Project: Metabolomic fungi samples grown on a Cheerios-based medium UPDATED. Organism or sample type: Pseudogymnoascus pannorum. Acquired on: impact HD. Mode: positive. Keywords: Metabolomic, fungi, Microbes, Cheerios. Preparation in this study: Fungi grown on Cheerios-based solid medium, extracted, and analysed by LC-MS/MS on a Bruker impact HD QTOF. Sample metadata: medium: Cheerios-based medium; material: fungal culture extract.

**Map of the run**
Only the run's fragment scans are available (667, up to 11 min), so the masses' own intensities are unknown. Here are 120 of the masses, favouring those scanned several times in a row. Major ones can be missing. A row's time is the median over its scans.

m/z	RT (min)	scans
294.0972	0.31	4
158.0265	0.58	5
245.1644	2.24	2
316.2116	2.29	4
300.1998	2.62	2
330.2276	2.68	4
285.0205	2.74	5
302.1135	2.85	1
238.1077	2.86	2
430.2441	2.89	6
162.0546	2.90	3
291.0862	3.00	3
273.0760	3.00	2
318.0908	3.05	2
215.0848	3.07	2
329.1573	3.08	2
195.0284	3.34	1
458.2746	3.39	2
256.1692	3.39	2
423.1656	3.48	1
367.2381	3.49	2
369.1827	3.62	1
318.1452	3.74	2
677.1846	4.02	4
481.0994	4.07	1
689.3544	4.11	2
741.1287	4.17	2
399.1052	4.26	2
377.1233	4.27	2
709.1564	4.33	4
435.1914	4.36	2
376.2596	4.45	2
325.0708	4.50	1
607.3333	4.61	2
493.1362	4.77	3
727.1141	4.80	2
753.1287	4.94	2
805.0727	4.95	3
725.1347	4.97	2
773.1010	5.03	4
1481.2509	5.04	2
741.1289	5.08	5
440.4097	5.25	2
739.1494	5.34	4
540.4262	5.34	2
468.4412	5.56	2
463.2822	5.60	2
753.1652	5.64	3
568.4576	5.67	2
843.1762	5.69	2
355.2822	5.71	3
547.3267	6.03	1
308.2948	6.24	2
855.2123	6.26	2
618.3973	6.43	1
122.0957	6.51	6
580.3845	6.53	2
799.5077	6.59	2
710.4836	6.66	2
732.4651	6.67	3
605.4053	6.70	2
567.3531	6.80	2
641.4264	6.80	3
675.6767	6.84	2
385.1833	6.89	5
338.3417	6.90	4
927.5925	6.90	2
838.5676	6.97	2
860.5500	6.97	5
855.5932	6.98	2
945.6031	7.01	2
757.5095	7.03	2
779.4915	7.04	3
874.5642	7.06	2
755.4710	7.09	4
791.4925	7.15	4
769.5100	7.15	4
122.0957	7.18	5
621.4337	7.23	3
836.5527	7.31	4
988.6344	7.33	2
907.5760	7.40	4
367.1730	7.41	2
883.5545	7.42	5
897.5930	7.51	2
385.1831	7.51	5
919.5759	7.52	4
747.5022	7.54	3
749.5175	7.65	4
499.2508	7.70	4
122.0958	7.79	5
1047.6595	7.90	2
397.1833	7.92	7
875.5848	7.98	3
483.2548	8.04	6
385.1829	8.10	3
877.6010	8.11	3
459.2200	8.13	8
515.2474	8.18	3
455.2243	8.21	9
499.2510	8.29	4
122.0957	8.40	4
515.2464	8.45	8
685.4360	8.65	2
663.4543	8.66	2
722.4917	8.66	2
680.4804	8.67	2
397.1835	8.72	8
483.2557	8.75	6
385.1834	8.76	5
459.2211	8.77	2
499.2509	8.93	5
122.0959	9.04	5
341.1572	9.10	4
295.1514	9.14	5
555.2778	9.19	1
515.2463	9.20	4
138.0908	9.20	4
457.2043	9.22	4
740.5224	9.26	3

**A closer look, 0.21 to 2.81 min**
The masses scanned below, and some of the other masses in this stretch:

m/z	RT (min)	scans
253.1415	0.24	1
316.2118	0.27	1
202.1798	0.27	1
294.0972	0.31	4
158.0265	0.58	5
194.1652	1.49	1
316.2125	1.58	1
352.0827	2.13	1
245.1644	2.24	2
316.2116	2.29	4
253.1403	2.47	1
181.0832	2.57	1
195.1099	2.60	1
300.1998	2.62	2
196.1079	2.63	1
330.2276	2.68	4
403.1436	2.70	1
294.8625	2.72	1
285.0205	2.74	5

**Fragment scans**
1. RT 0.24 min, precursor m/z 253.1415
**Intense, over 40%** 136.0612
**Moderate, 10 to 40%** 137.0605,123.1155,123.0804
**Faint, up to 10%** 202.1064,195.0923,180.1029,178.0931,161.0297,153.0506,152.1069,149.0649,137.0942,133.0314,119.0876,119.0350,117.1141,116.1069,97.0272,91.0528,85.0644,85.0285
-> Fragments with one fitting formula: 136.0612 C5H6N5+, 119.0350 C5H3N4+, 116.1069 C6H14NO+, 85.0644 C5H9O+, 85.0285 C4H5O2+.

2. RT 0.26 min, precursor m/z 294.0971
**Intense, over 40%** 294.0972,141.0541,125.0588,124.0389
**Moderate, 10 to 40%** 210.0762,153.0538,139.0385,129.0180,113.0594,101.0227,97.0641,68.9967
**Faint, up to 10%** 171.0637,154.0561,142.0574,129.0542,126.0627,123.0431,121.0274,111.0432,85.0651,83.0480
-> Tentative formulas, best first: C14H16NO6+ 0.87. Top candidate: [M+H]+ of C14H15NO6. Under C14H16NO6+: peaks explained: 210.0762 C10H12NO4+, 153.0538 C8H9O3+, 141.0541 C7H9O3+, 139.0385 C7H7O3+, 129.0542 C6H9O3+, 129.0180 C5H5O4+, 125.0588 C7H9O2+, 124.0389 C6H6NO2+, 113.0594 C6H9O2+, 111.0432 C6H7O2+, 101.0227 C4H5O3+, 97.0641 C6H9O+, 68.9967 C3HO2+.

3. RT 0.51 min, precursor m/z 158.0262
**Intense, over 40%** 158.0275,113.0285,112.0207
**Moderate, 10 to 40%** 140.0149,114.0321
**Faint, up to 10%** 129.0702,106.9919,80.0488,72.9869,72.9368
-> [M+H]+ of C6H7NO2S, probably Cc1ncsc1CC(=O)O. Estimated probability 0.73.
Peak formulas, by exact mass:
- 80.0488 C5H6N+ (CH2O2S lost)
- 112.0207 C5H6NS+ (CH2O2 lost)
- 158.0275 C6H8NO2S+ (precursor)
Possible structures for C6H7NO2S [M+H]+ (probability):
- Cc1ncsc1CC(=O)O: 73%
- other: 27%

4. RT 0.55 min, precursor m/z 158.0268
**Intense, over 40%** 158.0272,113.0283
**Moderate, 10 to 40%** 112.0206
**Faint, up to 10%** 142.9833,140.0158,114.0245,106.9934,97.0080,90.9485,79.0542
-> [M+H]+ of C6H7NO2S, probably Cc1ncsc1CC(=O)O. Estimated probability 0.73.
Peak formulas, by exact mass:
- 79.0542 C6H7+ (HNO2S lost)
- 112.0206 C5H6NS+ (CH2O2 lost)
- 140.0158 C6H6NOS+ (H2O lost)
- 158.0272 C6H8NO2S+ (precursor)
Possible structures for C6H7NO2S [M+H]+ (probability):
- Cc1ncsc1CC(=O)O: 73%
- other: 27%

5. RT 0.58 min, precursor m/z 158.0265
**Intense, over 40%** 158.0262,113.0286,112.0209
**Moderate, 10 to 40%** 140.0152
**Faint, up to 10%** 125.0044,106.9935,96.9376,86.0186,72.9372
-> [M+H]+ of C6H7NO2S, probably Cc1ncsc1CC(=O)O. Estimated probability 0.73.
Peak formulas, by exact mass:
- 112.0209 C5H6NS+ (CH2O2 lost)
- 140.0152 C6H6NOS+ (H2O lost)
- 158.0262 C6H8NO2S+ (precursor)
Possible structures for C6H7NO2S [M+H]+ (probability):
- Cc1ncsc1CC(=O)O: 73%
- other: 27%

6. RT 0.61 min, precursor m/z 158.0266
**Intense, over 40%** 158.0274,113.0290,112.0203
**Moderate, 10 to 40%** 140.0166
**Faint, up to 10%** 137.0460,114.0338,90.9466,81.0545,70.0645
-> Ion formula probably C6H8NO2S+. A better scan would help confirm this. Estimated probability 0.80.
Peak formulas, by exact mass:
- 70.0645 C4H8N+ (C2O2S lost)
- 112.0203 C5H6NS+ (CH2O2 lost)
- 140.0166 C6H6NOS+ (H2O lost)
- 158.0274 C6H8NO2S+ (precursor)

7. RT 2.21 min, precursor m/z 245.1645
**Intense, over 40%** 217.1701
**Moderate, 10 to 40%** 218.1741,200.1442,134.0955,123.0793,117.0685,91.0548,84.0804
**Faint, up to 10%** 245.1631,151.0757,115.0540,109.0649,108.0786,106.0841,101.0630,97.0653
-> Likely formula C15H20N2O ([M+H]+, ion C15H21N2O+). Estimated probability 0.96. Likely class: Carboxylic acids and derivatives.
Peak formulas, by exact mass:
- 84.0804 C5H10N+ (C10H11NO lost)
- 91.0548 C7H7+ (C8H14N2O lost)
- 97.0653 C6H9O+ (C9H12N2 lost)
- 109.0649 C7H9O+ (C8H12N2 lost)
- 115.0540 C9H7+ (C6H14N2O lost)
- 117.0685 C9H9+ (C6H12N2O lost)
- 134.0955 C9H12N+ (C6H9NO lost)
- 217.1701 C14H21N2+ (CO lost)
- 245.1631 C15H21N2O+ (precursor)
Possible structures for C15H20N2O [M+H]+ (probability):
- Verruculotoxin, OC1=NC(Cc2ccccc2)CN2CCCCC12: 36%
- other: 64%

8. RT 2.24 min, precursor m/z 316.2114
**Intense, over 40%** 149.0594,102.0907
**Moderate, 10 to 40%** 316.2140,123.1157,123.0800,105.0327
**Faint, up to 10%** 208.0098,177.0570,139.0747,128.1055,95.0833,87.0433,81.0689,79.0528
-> Likely formula C16H29NO5 ([M+H]+, ion C16H30NO5+). Estimated probability 0.86. Likely class: Fatty Acyls.
Peak formulas, by exact mass:
- 81.0689 C6H9+
- 87.0433 C4H7O2+
- 102.0907 C5H12NO+
- 105.0327 C7H5O+
- 123.1157 C9H15+ (C7H15NO5 lost)
- 139.0747 C8H11O2+ (C8H19NO3 lost)
- 149.0594 C9H9O2+
- 316.2140 C16H30NO5+ (precursor)
Possible structures for C16H29NO5 [M+H]+ (probability):
- COC(=O)CCC(=O)OCCN1C(C)(C)CC(O)CC1(C)C: 21%
- COC(=O)CCC(=O)OC1CC(C)(C)N(CCO)C(C)(C)C1 (in silico): 6%
- other: 73%

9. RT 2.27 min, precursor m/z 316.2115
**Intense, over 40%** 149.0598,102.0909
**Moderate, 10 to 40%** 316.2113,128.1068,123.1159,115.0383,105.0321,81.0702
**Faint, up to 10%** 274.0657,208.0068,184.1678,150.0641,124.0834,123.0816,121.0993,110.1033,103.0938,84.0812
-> Likely formula C16H29NO5 ([M+H]+, ion C16H30NO5+). Estimated probability 0.89.
Peak formulas, by exact mass:
- 81.0702 C6H9+
- 84.0812 C5H10N+
- 102.0909 C5H12NO+
- 105.0321 C7H5O+
- 115.0383 C5H7O3+
- 123.1159 C9H15+ (C7H15NO5 lost)
- 128.1068 C7H14NO+ (C9H16O4 lost)
- 149.0598 C9H9O2+
- 316.2113 C16H30NO5+ (precursor)
Possible structures for C16H29NO5 [M+H]+ (probability):
- COC(=O)CCC(=O)OCCN1C(C)(C)CC(O)CC1(C)C: 21%
- COC(=O)CCC(=O)OC1CC(C)(C)N(CCO)C(C)(C)C1 (in silico): 6%
- other: 73%

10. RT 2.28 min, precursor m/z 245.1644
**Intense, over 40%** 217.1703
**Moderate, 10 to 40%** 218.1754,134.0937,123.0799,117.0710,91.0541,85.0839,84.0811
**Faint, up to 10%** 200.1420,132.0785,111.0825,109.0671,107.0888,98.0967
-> [M+H]+ of Verruculotoxin (C15H20N2O); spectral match. OC1=NC(Cc2ccccc2)CN2CCCCC12.
Peak formulas, by exact mass:
- 84.0811 C5H10N+ tetrahydropyridinium (piperidine type)
- 91.0541 C7H7+ benzyl/tropylium
- 98.0967 C6H12N+ (C9H9NO lost)
- 200.1420 C14H18N+ (CH3NO lost)

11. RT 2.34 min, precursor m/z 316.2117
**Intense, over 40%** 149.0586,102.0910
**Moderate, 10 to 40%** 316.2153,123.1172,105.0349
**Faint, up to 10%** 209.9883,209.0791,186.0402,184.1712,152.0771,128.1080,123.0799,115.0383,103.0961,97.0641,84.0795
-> Likely formula C16H29NO5 ([M+H]+, ion C16H30NO5+). A better scan would help confirm this. Estimated probability 0.85.
Peak formulas, by exact mass:
- 84.0795 C5H10N+
- 97.0641 C6H9O+
- 102.0910 C5H12NO+
- 115.0383 C5H7O3+
- 123.1172 C9H15+ (C7H15NO5 lost)
- 149.0586 C9H9O2+
Possible structures for C16H29NO5 [M+H]+ (probability):
- COC(=O)CCC(=O)OCCN1C(C)(C)CC(O)CC1(C)C: 9%
- CC1(C)CC(OC(=O)CCCC(=O)O)CC(C)(C)N1CCO (in silico): 3%
- other: 88%

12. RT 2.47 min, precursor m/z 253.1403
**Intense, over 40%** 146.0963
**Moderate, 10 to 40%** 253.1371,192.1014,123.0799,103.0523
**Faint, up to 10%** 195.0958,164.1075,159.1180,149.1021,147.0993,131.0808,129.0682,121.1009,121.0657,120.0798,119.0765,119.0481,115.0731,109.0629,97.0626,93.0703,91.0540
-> Fragments with one fitting formula: 146.0963 C10H12N+, 131.0808 C5H11N2O2+, 120.0798 C8H10N+.

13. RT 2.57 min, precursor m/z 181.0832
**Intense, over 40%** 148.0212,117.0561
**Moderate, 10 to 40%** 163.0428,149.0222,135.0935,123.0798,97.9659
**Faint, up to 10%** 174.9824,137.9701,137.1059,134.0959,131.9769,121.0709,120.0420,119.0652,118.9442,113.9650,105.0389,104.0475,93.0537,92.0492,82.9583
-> Fragments with one fitting formula: 93.0537 C3H9O3+.

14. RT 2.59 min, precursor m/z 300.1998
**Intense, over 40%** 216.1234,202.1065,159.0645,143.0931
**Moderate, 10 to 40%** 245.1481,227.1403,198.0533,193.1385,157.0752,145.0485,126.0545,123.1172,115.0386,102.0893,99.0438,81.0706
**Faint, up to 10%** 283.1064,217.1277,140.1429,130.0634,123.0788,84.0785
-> Fragments with one fitting formula: 140.1429 C9H18N+, 126.0545 C6H8NO2+, 99.0438 C5H7O2+.

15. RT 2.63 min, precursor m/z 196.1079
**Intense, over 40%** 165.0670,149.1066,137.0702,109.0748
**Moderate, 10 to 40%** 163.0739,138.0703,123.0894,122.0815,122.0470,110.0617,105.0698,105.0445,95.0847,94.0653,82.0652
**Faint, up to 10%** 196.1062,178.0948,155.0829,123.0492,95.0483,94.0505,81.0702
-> Likely formula C9H13N3O2 ([M+H]+, ion C9H14N3O2+). Estimated probability 0.77.
Peak formulas, by exact mass:
- 81.0702 C6H9+ (C3H5N3O2 lost)
- 82.0652 C5H8N+ (C4H6N2O2 lost)
- 94.0653 C6H8N+ (C3H6N2O2 lost)
- 95.0483 C6H7O+ (C3H7N3O lost)
- 95.0847 C7H11+ (C2H3N3O2 lost)
- 105.0445 C6H5N2+ (C3H9NO2 lost)
- 105.0698 C8H9+ (CH5N3O2 lost)
- 109.0748 C6H9N2+ (C3H5NO2 lost)
- 122.0470 C6H6N2O+•
- 137.0702 C7H9N2O+ (C2H5NO lost)
- 163.0739 C8H9N3O+•
- 196.1062 C9H14N3O2+ (precursor)

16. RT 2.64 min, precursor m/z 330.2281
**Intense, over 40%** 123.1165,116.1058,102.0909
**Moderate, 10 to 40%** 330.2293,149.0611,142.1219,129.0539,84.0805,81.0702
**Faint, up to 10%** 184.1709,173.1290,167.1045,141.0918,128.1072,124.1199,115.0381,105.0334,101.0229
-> Likely formula C17H31NO5 ([M+H]+, ion C17H32NO5+). Estimated probability 0.76.
Peak formulas, by exact mass:
- 81.0702 C6H9+
- 84.0805 C5H10N+
- 101.0229 C4H5O3+
- 102.0909 C5H12NO+
- 105.0334 C7H5O+
- 115.0381 C5H7O3+
- 116.1058 C6H14NO+
- 123.1165 C9H15+
- 128.1072 C7H14NO+
- 129.0539 C6H9O3+
- 142.1219 C8H16NO+ (C9H16O4 lost)
- 330.2293 C17H32NO5+ (precursor)
Possible structures for C17H31NO5 [M+H]+ (probability):
- CCOC(=O)CCC(=O)OC1CC(C)(C)N(CCO)C(C)(C)C1 (in silico): 19%
- other: 81%

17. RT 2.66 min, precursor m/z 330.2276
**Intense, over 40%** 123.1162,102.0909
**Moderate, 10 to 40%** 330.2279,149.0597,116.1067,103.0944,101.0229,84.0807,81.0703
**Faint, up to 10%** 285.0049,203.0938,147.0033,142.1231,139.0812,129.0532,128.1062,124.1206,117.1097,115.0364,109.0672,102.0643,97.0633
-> Likely formula C17H31NO5 ([M+H]+, ion C17H32NO5+). Estimated probability 0.76.
Peak formulas, by exact mass:
- 81.0703 C6H9+
- 84.0807 C5H10N+
- 101.0229 C4H5O3+
- 102.0909 C5H12NO+
- 116.1067 C6H14NO+
- 123.1162 C9H15+
- 128.1062 C7H14NO+
- 129.0532 C6H9O3+
- 142.1231 C8H16NO+ (C9H16O4 lost)
- 149.0597 C9H9O2+
- 330.2279 C17H32NO5+ (precursor)
Possible structures for C17H31NO5 [M+H]+ (probability):
- CCOC(=O)CCC(=O)OC1CC(C)(C)N(CCO)C(C)(C)C1 (in silico): 19%
- other: 81%

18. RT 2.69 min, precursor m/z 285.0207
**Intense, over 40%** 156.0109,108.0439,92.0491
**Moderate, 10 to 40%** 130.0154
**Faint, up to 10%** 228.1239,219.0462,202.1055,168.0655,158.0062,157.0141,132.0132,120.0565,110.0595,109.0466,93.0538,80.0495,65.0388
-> Neutral formula C10H9ClN4O2S ([M+H]+); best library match Sulfachloropyridazine, SMILES Nc1ccc(S(=O)(=O)Nc2ccc(Cl)nn2)cc1. Belongs to Benzene and substituted derivatives.
Peak formulas, by exact mass:
- 65.0388 C5H5+
- 80.0495 C5H6N+
- 92.0491 C6H6N+ (*c1ccc(N)cc1)
- 108.0439 C6H6NO+ (C4H4ClN3OS lost)
- 110.0595 C6H8NO+ (C4H2ClN3OS lost)
- 130.0154 C4H5ClN3+ (*Nc1ccc(Cl)nn1)
- 156.0109 C6H6NO2S+ (*S(=O)(=O)c1ccc(N)cc1)

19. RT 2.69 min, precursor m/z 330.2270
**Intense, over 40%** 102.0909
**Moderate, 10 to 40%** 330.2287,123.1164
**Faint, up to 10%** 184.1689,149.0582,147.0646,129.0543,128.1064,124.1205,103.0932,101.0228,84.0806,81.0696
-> Likely formula C17H31NO5 ([M+H]+, ion C17H32NO5+). Estimated probability 0.90. Likely class: Fatty Acyls.
Peak formulas, by exact mass:
- 81.0696 C6H9+
- 84.0806 C5H10N+
- 101.0228 C4H5O3+
- 102.0909 C5H12NO+
- 123.1164 C9H15+
- 128.1064 C7H14NO+
- 129.0543 C6H9O3+
- 330.2287 C17H32NO5+ (precursor)
Possible structures for C17H31NO5 [M+H]+ (probability):
- CCOC(=O)CCC(=O)OC1CC(C)(C)N(CCO)C(C)(C)C1 (in silico): 20%
- CCOC(=O)CCC(=O)OC(C)N1C(C)(C)CC(O)CC1(C)C: 3%
- other: 77%

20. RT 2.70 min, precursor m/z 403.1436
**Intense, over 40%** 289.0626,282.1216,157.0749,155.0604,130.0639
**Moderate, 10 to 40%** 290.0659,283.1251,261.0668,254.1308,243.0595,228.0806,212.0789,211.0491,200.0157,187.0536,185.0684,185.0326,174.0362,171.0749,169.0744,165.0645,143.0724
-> Fragments with one fitting formula: 155.0604 C10H7N2+.

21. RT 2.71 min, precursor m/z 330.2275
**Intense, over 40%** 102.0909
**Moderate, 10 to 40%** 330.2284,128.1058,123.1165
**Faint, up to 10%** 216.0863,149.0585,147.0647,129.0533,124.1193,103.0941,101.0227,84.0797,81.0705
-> Likely formula C17H31NO5 ([M+H]+, ion C17H32NO5+). Estimated probability 0.90. Likely class: Fatty Acyls.
Peak formulas, by exact mass:
- 81.0705 C6H9+
- 84.0797 C5H10N+
- 101.0227 C4H5O3+
- 102.0909 C5H12NO+
- 123.1165 C9H15+
- 128.1058 C7H14NO+
- 129.0533 C6H9O3+
- 330.2284 C17H32NO5+ (precursor)
Possible structures for C17H31NO5 [M+H]+ (probability):
- CCOC(=O)CCC(=O)OC1CC(C)(C)N(CCO)C(C)(C)C1 (in silico): 20%
- CCOC(=O)CCC(=O)OC(C)N1C(C)(C)CC(O)CC1(C)C: 3%
- other: 77%

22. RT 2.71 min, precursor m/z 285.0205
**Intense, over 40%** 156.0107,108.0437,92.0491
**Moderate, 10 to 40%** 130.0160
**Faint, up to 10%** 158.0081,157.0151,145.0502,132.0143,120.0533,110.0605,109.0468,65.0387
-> [M+H]+ of Sulfachloropyridazine (C10H9ClN4O2S); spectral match. c1(N)ccc(S(=O)(=O)Nc2ccc(Cl)nn2)cc1.
Peak formulas, by exact mass:
- 65.0387 C5H5+
- 92.0491 C6H6N+ (*c1ccc(N)cc1)
- 108.0437 C6H6NO+ (C4H4ClN3OS lost)
- 110.0605 C6H8NO+ (C4H2ClN3OS lost)
- 130.0160 C4H5ClN3+ (*Nc1ccc(Cl)nn1)
- 156.0107 C6H6NO2S+ (*S(=O)(=O)c1ccc(N)cc1)

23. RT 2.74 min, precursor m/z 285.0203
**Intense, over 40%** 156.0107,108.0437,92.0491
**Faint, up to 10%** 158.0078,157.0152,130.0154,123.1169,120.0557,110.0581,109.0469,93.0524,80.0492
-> Neutral formula C10H9ClN4O2S ([M+H]+); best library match Sulfachloropyridazine, SMILES Nc1ccc(S(=O)(=O)Nc2ccc(Cl)nn2)cc1. Belongs to Benzene and substituted derivatives.
Peak formulas, by exact mass:
- 80.0492 C5H6N+
- 92.0491 C6H6N+ (*c1ccc(N)cc1)
- 108.0437 C6H6NO+ (C4H4ClN3OS lost)
- 120.0557 C6H6N3+ (C4H4ClNO2S lost)
- 130.0154 C4H5ClN3+ (*Nc1ccc(Cl)nn1)
- 156.0107 C6H6NO2S+ (*S(=O)(=O)c1ccc(N)cc1)

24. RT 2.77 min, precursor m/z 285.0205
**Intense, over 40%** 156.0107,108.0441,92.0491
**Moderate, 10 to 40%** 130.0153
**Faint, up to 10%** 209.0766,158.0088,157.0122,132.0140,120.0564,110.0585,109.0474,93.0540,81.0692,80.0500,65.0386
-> Neutral formula C10H9ClN4O2S ([M+H]+); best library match Sulfachloropyridazine, SMILES Nc1ccc(S(=O)(=O)Nc2ccc(Cl)nn2)cc1. (Benzenoids > Benzene and substituted derivatives).
Peak formulas, by exact mass:
- 65.0386 C5H5+
- 80.0500 C5H6N+
- 92.0491 C6H6N+ (*c1ccc(N)cc1)
- 108.0441 C6H6NO+ (C4H4ClN3OS lost)
- 130.0153 C4H5ClN3+ (*Nc1ccc(Cl)nn1)
- 156.0107 C6H6NO2S+ (*S(=O)(=O)c1ccc(N)cc1)

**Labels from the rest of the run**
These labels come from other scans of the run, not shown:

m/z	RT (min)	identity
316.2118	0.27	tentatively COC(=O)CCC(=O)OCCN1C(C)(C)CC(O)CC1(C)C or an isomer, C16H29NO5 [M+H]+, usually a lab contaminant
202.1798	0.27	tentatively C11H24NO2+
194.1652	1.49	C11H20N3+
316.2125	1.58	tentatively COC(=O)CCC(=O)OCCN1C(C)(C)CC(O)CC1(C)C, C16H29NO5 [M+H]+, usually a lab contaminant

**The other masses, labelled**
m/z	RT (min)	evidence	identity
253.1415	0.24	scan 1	unknown
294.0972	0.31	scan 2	unknown
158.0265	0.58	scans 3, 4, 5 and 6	likely Cc1ncsc1CC(=O)O, C6H7NO2S [M+H]+
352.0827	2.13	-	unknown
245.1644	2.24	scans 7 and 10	putatively Verruculotoxin, C15H20N2O [M+H]+
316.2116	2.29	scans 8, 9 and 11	probably C16H29NO5 [M+H]+
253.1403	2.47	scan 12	unknown
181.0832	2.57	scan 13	unknown
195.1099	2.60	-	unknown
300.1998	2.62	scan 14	unknown
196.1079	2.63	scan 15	probably C9H13N3O2 [M+H]+
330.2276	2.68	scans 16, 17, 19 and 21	probably C17H31NO5 [M+H]+
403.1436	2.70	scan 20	unknown
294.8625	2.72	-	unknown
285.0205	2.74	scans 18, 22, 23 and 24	putatively Sulfachloropyridazine, C10H9ClN4O2S [M+H]+, often an added standard